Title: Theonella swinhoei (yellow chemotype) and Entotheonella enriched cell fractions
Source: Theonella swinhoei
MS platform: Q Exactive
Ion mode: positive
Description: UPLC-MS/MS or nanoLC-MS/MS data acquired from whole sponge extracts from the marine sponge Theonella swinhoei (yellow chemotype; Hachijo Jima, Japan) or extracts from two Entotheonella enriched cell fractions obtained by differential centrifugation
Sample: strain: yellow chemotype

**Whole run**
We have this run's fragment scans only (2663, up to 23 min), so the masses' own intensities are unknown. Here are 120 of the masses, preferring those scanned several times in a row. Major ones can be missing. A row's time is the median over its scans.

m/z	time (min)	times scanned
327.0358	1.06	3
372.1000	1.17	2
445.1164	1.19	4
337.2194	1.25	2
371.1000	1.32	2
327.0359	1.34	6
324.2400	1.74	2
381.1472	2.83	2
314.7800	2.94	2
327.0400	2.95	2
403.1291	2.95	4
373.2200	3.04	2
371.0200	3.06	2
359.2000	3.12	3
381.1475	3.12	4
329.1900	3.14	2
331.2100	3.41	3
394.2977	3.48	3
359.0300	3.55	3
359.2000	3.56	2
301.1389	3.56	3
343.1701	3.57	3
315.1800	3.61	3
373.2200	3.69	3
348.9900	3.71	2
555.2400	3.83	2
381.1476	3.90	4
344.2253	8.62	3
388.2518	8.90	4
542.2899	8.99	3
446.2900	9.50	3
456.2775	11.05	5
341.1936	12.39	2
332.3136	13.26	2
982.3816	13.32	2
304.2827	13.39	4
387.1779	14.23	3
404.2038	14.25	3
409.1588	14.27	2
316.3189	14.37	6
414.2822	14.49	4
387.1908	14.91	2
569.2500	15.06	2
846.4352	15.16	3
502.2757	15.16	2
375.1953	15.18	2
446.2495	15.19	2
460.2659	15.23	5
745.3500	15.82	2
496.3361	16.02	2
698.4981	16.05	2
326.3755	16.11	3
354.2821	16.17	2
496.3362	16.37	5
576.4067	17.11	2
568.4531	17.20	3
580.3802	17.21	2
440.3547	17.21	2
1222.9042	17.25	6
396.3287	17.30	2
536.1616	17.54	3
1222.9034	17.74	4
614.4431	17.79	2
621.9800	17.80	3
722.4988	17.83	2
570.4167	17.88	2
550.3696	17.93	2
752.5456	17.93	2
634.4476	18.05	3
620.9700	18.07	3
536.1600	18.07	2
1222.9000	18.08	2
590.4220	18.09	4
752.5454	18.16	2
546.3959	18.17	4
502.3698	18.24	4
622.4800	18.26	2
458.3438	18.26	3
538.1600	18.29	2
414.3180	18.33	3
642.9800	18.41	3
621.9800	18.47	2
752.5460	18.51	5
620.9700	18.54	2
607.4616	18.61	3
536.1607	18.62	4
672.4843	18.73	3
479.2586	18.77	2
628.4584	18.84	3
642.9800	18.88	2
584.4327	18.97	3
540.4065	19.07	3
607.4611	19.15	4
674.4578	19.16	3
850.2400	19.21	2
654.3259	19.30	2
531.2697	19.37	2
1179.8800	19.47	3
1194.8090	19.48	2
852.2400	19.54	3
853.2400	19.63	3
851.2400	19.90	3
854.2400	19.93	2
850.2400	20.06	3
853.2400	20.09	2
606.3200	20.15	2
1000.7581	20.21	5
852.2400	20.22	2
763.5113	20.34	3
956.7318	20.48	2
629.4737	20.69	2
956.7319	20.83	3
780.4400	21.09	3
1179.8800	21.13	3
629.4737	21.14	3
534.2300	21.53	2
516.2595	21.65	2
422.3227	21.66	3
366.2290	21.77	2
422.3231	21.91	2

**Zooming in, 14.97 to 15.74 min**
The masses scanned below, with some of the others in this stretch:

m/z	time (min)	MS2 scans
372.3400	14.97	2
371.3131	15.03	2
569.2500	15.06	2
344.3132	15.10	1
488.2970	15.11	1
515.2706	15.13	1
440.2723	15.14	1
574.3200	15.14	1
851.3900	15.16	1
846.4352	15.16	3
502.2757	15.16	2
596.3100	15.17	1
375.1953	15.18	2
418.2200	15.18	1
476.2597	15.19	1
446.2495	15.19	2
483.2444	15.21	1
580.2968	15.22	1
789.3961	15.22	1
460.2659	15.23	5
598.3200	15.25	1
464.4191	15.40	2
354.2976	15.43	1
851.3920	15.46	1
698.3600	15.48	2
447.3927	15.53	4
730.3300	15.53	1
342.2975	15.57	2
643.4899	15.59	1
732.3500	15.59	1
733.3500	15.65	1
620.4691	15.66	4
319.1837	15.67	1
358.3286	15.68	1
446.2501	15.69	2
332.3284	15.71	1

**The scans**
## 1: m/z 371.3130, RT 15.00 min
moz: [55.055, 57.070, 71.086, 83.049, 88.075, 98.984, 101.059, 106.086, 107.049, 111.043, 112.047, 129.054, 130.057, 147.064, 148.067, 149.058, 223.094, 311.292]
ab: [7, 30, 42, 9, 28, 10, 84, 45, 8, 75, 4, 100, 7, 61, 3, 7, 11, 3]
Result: [M+H]+ of C22H42O4, probably Di(2-ethylhexyl) adipate, CCCCC(CC)COC(=O)CCCCC(=O)OCC(CC)CCCC. Class: Fatty Acyls.
Peaks:
- m/z 55.055 C4H7+
- m/z 57.070 C4H9+
- m/z 71.086 C5H11+
- m/z 83.049 C5H7O+
- m/z 101.059 C5H9O2+
- m/z 107.049 C7H7O+
- m/z 111.043 C6H7O2+
- m/z 129.054 C6H9O3+
- m/z 147.064 C6H11O4+
Ranked candidates for C22H42O4 [M+H]+:
- Di(2-ethylhexyl) adipate, CCCCC(CC)COC(=O)CCCCC(=O)OCC(CC)CCCC: 0.86
- other: 0.14

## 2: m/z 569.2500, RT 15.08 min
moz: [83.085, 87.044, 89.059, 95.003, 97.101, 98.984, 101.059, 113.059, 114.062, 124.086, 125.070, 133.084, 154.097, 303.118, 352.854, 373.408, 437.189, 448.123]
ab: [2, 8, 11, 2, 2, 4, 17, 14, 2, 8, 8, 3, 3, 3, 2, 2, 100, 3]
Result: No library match. No confident formula. Small ions: 124.086 C6H10N3+, 113.059 C6H9O2+, 101.059 C5H9O2+, 89.059 C4H9O2+, 87.044 C4H7O2+.

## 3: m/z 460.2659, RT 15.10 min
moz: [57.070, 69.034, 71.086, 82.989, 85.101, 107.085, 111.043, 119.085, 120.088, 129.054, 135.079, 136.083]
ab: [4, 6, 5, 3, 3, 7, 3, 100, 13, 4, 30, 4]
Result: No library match. No confident formula. Small ions: 119.085 C9H11+, 107.085 C8H11+, 69.034 C4H5O+.

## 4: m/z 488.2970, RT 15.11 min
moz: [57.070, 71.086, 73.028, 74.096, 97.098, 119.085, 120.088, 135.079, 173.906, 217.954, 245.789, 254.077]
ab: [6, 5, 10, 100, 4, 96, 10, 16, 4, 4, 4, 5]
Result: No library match. No confident formula. Small ions: 119.085 C9H11+, 74.096 C4H12N+, 73.028 C3H5O2+.

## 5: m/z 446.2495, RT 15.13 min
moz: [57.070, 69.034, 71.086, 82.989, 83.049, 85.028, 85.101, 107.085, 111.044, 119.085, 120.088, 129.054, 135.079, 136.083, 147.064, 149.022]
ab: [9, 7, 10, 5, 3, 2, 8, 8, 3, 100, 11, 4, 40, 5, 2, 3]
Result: C25H36NO6+; most likely C25H32O6 as [M+NH4]+. No structure assigned.
Peaks:
- m/z 57.070 C4H9+
- m/z 69.034 C4H5O+
- m/z 71.086 C5H11+
- m/z 85.101 C6H13+
- m/z 107.085 C8H11+
- m/z 119.085 C9H11+
- m/z 135.079 C9H11O+
Ranked candidates for C25H32O6 [M+NH4]+:
- Cc1ccc(C2OC(C(O)CO)C3OC(c4ccc(C)c(C)c4)OC(C)C3O2)cc1C: 0.13
- Cc1ccc(C2OC3COC(c4ccc(C(C)C)cc4)OC3C(C(O)CO)O2)cc1C: 0.09
- Cc1ccc(C2OCC3OC(c4ccc(C(C)C)cc4)OC(C(O)CO)C3O2)cc1C: 0.05
- other: 0.73

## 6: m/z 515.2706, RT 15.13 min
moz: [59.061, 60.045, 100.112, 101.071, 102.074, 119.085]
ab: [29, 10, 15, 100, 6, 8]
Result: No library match. Ranked ion formulas (unconfirmed): C28H39N2O7+ 0.34. Small ions: 119.085 C9H11+, 101.071 C4H9N2O+, 100.112 C6H14N+, 60.045 C2H6NO+, 59.061 C2H7N2+.

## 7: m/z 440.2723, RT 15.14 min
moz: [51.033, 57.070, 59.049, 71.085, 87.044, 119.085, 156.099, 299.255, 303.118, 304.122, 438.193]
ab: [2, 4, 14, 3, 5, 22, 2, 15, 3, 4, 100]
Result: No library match. No confident formula. Mass differences fit C2H8NO4P to 299.255. Small ions: 119.085 C9H11+, 87.044 C4H7O2+, 59.049 C3H7O+.

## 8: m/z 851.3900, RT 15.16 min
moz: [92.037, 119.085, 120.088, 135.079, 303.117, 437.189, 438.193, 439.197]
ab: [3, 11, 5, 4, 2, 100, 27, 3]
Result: Best ion formula, uncertain: C48H60NaO12+.
Peaks:
- m/z 119.085 C9H11+

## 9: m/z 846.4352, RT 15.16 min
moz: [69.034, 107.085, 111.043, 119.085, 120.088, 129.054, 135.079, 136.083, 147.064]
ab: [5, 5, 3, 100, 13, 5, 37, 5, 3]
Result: Best ion formula, uncertain: C48H64NO12+. This ion alone may not settle the call.
Peaks:
- m/z 69.034 C4H5O+
- m/z 107.085 C8H11+
- m/z 119.085 C9H11+
- m/z 129.054 C6H9O3+
- m/z 135.079 C9H11O+

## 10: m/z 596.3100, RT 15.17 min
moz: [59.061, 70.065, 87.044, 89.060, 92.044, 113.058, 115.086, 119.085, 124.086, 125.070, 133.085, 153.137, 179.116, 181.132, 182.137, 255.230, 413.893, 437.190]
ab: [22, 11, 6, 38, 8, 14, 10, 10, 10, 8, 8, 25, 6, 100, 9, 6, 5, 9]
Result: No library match. Ranked ion formulas (unconfirmed): C24H46N5O12+ 0.11. Small ions: 153.137 C9H17N2+, 125.070 C6H9N2O+, 124.086 C6H10N3+, 119.085 C9H11+, 115.086 C5H11N2O+, 89.060 C4H9O2+, 87.044 C4H7O2+, 70.065 C4H8N+, 59.061 C2H7N2+. Often a marker: 89.060 (polyethylene glycol unit); isomers are possible.

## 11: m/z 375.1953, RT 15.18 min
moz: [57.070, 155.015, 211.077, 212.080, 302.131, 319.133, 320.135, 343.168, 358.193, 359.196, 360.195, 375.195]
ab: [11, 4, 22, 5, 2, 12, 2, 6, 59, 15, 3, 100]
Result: C22H31O3S+; most likely C22H30O3S as [M+H]+. No structure assigned. Class: Benzene and substituted derivatives.
Peaks:
- m/z 57.070 C4H9+
- m/z 155.015 C7H7O2S+
- m/z 211.077 C11H15O2S+
- m/z 319.133 C18H23O3S+ (loss of C4H8)
- m/z 358.193 C22H30O2S+•
- m/z 375.195 precursor
Ranked candidates for C22H30O3S [M+H]+:
- Cc1cc(O)c(C(C)(C)C)cc1S(=O)c1cc(C(C)(C)C)c(O)cc1C: 0.19
- Cc1cc(S(=O)c2cc(C)c(O)c(C(C)(C)C)c2)cc(C(C)(C)C)c1O: 0.18
- other: 0.63

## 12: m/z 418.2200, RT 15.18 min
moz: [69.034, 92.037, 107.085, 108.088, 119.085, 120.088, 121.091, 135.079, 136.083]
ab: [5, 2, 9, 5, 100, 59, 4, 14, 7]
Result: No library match. No confident formula. Small ions: 135.079 C9H11O+, 119.085 C9H11+, 107.085 C8H11+.

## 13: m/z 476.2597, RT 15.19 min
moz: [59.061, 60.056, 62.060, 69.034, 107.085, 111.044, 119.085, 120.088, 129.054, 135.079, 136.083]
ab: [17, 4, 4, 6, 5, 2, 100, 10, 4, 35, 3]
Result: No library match. No confident formula. Small ions: 135.079 C9H11O+, 119.085 C9H11+.

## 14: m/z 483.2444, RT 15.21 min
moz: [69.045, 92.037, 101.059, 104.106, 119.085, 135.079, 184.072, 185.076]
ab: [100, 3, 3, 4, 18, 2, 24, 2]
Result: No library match. Ranked ion formulas (unconfirmed): C27H35N2O6+ 0.19. Small ions: 119.085 C9H11+, 69.045 C3H5N2+.

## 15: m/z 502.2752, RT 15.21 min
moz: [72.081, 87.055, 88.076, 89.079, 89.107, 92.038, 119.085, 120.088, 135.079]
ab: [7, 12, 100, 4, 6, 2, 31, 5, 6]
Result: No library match. No confident formula. Small ions: 119.085 C9H11+, 89.107 C4H13N2+, 88.076 C4H10NO+, 87.055 C3H7N2O+, 72.081 C4H10N+.

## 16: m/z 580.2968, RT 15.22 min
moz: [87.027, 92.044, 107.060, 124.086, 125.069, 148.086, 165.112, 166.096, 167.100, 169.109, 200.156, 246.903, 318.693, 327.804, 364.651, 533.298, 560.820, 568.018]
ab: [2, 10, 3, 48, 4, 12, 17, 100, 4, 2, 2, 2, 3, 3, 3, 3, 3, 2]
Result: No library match. No confident formula. Small ions: 166.096 C8H12N3O+, 148.086 C8H10N3+, 124.086 C6H10N3+.

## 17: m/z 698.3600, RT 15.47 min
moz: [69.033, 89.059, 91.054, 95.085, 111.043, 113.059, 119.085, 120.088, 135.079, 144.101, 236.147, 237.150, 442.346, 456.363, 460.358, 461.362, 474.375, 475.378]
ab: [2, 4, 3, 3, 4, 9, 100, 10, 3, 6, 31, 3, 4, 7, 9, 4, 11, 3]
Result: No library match. Ranked ion formulas (unconfirmed): C32H57N3NaO10S+ 0.13. Small ions: 144.101 C7H14NO2+, 119.085 C9H11+, 113.059 C6H9O2+.

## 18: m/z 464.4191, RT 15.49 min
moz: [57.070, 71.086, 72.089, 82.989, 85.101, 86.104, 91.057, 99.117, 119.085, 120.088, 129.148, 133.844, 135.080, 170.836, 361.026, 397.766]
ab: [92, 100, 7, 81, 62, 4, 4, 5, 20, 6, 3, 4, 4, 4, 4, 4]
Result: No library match. No confident formula. Small ions: 119.085 C9H11+, 99.117 C7H15+, 85.101 C6H13+, 71.086 C5H11+, 57.070 C4H9+.

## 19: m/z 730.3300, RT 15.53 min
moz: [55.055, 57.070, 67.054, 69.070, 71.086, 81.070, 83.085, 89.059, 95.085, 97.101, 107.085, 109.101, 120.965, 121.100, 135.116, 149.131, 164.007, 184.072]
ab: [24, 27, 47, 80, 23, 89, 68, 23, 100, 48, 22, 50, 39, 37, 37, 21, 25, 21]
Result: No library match. No confident formula. Small ions: 149.131 C11H17+, 135.116 C10H15+, 121.100 C9H13+, 109.101 C8H13+, 107.085 C8H11+, 97.101 C7H13+, 95.085 C7H11+, 89.059 C4H9O2+, 83.085 C6H11+, 81.070 C6H9+, 71.086 C5H11+, 69.070 C5H9+, 67.054 C5H7+. Often a marker: 89.059 (polyethylene glycol unit); isomers are possible.

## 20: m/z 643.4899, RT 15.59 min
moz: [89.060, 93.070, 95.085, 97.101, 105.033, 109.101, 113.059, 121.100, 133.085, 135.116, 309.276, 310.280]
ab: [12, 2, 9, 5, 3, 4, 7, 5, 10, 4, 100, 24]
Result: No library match. No confident formula. Small ions: 133.085 C6H13O3+, 113.059 C6H9O2+, 97.101 C7H13+, 95.085 C7H11+, 89.060 C4H9O2+.

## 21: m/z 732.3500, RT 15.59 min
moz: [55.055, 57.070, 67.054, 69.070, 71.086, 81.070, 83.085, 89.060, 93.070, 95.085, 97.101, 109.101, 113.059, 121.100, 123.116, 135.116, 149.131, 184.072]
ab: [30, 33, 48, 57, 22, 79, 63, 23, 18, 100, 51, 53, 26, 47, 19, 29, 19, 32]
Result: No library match. Ranked ion formulas (unconfirmed): C31H59NO16P+ 0.16. Small ions: 149.131 C11H17+, 135.116 C10H15+, 123.116 C9H15+, 121.100 C9H13+, 109.101 C8H13+, 97.101 C7H13+, 95.085 C7H11+, 93.070 C7H9+, 89.060 C4H9O2+, 83.085 C6H11+, 81.070 C6H9+, 71.086 C5H11+, 69.070 C5H9+, 67.054 C5H7+, 57.070 C4H9+. Often a marker: 89.060 (polyethylene glycol unit); isomers are possible.

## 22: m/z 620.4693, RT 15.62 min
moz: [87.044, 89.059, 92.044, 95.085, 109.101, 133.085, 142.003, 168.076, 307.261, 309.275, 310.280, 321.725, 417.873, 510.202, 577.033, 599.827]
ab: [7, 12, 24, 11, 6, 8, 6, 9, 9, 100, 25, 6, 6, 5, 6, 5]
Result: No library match. No confident formula. Small ions: 168.076 C7H10N3O2+, 133.085 C6H13O3+, 109.101 C8H13+, 95.085 C7H11+, 89.059 C4H9O2+, 87.044 C4H7O2+.

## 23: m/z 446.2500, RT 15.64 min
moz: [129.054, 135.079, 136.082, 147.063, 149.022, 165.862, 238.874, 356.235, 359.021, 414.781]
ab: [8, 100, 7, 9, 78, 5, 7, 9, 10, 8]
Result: C25H36NO6+; most likely C25H32O6 as [M+NH4]+. No structure assigned. A better scan would help confirm this.
Peaks:
- m/z 129.054 C6H9O3+
- m/z 135.079 C9H11O+
- m/z 147.063 C6H11O4+
- m/z 149.022 C8H5O3+
Ranked candidates for C25H32O6 [M+NH4]+:
- Cc1ccc(C2OC(C(O)CO)C3OC(c4ccc(C)c(C)c4)OC(C)C3O2)cc1C: 0.11
- Cc1ccc(C2OC3COC(c4ccc(C(C)C)cc4)OC3C(C(O)CO)O2)cc1C: 0.07
- Cc1ccc(C2OCC3OC(c4ccc(C(C)C)cc4)OC(C(O)CO)C3O2)cc1C: 0.04
- other: 0.78

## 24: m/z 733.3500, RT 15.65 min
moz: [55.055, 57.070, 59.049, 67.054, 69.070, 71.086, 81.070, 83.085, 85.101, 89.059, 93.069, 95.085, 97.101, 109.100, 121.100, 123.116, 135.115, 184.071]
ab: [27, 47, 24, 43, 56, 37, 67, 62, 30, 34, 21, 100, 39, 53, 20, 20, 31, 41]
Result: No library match. Ranked ion formulas (unconfirmed): C40H54NaO11+ 0.11. Small ions: 135.115 C10H15+, 123.116 C9H15+, 121.100 C9H13+, 109.100 C8H13+, 97.101 C7H13+, 95.085 C7H11+, 93.069 C7H9+, 89.059 C4H9O2+, 85.101 C6H13+, 83.085 C6H11+, 81.070 C6H9+, 71.086 C5H11+, 69.070 C5H9+, 67.054 C5H7+, 59.049 C3H7O+, 57.070 C4H9+. Often a marker: 89.059 (polyethylene glycol unit); isomers are possible.

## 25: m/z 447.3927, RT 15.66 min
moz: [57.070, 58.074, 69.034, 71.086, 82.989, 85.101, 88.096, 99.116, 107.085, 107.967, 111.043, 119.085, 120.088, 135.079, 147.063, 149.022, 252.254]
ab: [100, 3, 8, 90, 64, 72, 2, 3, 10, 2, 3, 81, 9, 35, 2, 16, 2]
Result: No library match. Ranked ion formulas (unconfirmed): C31H52Na+ 0.21. Small ions: 135.079 C9H11O+, 119.085 C9H11+, 107.085 C8H11+, 85.101 C6H13+, 71.086 C5H11+, 69.034 C4H5O+, 57.070 C4H9+.

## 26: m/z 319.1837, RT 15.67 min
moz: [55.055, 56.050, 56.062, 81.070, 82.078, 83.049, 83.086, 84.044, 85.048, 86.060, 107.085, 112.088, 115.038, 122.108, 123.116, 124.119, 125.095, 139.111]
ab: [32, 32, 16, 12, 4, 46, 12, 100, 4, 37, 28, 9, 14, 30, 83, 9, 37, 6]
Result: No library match. Ranked ion formulas (unconfirmed): C14H27N2O6+ 0.36. Small ions: 139.111 C9H15O+, 125.095 C8H13O+, 123.116 C9H15+, 115.038 C5H7O3+, 107.085 C8H11+, 86.060 C4H8NO+, 84.044 C4H6NO+, 83.086 C6H11+, 83.049 C5H7O+, 81.070 C6H9+. Often a marker: 84.044 (glutamate or glutamine fragment); isomers are possible.

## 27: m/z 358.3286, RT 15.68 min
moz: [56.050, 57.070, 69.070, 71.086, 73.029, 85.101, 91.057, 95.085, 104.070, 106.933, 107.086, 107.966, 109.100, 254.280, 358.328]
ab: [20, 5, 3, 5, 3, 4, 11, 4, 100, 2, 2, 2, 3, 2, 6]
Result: The ion is C21H44NO3+.
Peaks:
- m/z 56.050 C3H6N+
- m/z 57.070 C4H9+
- m/z 71.086 C5H11+
- m/z 85.101 C6H13+
- m/z 95.085 C7H11+
- m/z 104.070 C4H10NO2+
- m/z 358.328 precursor

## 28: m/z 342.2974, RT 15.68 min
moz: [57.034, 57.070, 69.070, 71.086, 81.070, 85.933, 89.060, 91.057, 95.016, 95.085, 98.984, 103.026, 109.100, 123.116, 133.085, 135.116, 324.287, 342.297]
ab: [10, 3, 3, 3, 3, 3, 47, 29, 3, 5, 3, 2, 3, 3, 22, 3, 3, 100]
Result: The ion is C20H40NO3+.
Peaks:
- m/z 57.034 C3H5O+
- m/z 57.070 C4H9+
- m/z 69.070 C5H9+
- m/z 71.086 C5H11+
- m/z 81.070 C6H9+
- m/z 95.085 C7H11+
- m/z 109.100 C8H13+
- m/z 123.116 C9H15+
- m/z 135.116 C10H15+
- m/z 324.287 C20H38NO2+ (loss of H2O)
- m/z 342.297 precursor

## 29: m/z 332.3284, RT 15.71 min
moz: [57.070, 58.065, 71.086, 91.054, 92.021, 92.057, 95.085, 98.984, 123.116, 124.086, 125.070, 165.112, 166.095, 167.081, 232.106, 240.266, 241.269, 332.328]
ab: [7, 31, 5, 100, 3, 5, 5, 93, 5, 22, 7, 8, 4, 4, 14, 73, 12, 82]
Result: [M]+ of C23H42N; probably Benzyl-dimethyl-tetradecylammonium, CCCCCCCCCCCCCC[N+](C)(C)Cc1ccccc1 or a near isomer. Class: Benzene and substituted derivatives. A better scan would help confirm this.
Peaks:
- m/z 57.070 C4H9+
- m/z 58.065 C3H8N+
- m/z 71.086 C5H11+
- m/z 91.054 C7H7+
- m/z 95.085 C7H11+
- m/z 123.116 C9H15+
- m/z 240.266 C16H34N+ (loss of C7H8)
- m/z 332.328 precursor

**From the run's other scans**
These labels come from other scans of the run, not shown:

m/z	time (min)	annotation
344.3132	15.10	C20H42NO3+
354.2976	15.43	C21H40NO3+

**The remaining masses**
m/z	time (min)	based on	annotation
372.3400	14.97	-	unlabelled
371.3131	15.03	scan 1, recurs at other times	likely Di(2-ethylhexyl) adipate, C22H42O4 [M+H]+, usually a lab contaminant (perhaps background, or a peak's tail)
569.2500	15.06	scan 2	unlabelled
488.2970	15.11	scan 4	unlabelled
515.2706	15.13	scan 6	unlabelled
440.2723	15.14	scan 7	unlabelled
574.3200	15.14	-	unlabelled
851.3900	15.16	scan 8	tentatively C48H60NaO12+
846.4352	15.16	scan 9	tentatively C48H64NO12+
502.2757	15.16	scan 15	unlabelled
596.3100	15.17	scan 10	unlabelled
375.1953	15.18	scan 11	probably C22H30O3S [M+H]+
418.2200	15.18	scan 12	unlabelled
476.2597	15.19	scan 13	unlabelled
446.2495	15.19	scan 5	probably C25H32O6 [M+NH4]+
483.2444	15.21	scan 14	unlabelled
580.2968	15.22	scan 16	unlabelled
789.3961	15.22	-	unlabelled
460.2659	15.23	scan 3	unlabelled
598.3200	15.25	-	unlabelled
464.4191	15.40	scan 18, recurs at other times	unlabelled (perhaps background, or a peak's tail)
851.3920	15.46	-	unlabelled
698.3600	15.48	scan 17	unlabelled
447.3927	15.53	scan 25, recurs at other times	unlabelled (perhaps background, or a peak's tail)
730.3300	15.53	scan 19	unlabelled
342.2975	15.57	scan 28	C20H40NO3+
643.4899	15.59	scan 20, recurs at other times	unlabelled (perhaps background, or a peak's tail)
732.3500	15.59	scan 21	unlabelled
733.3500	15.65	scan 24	unlabelled
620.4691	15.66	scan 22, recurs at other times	unlabelled (perhaps background, or a peak's tail)
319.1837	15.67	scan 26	unlabelled
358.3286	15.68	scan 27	C21H44NO3+
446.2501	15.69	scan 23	probably C25H32O6 [M+NH4]+
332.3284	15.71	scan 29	likely Benzyl-dimethyl-tetradecylammonium or an isomer, C23H42N [M]+, usually a lab contaminant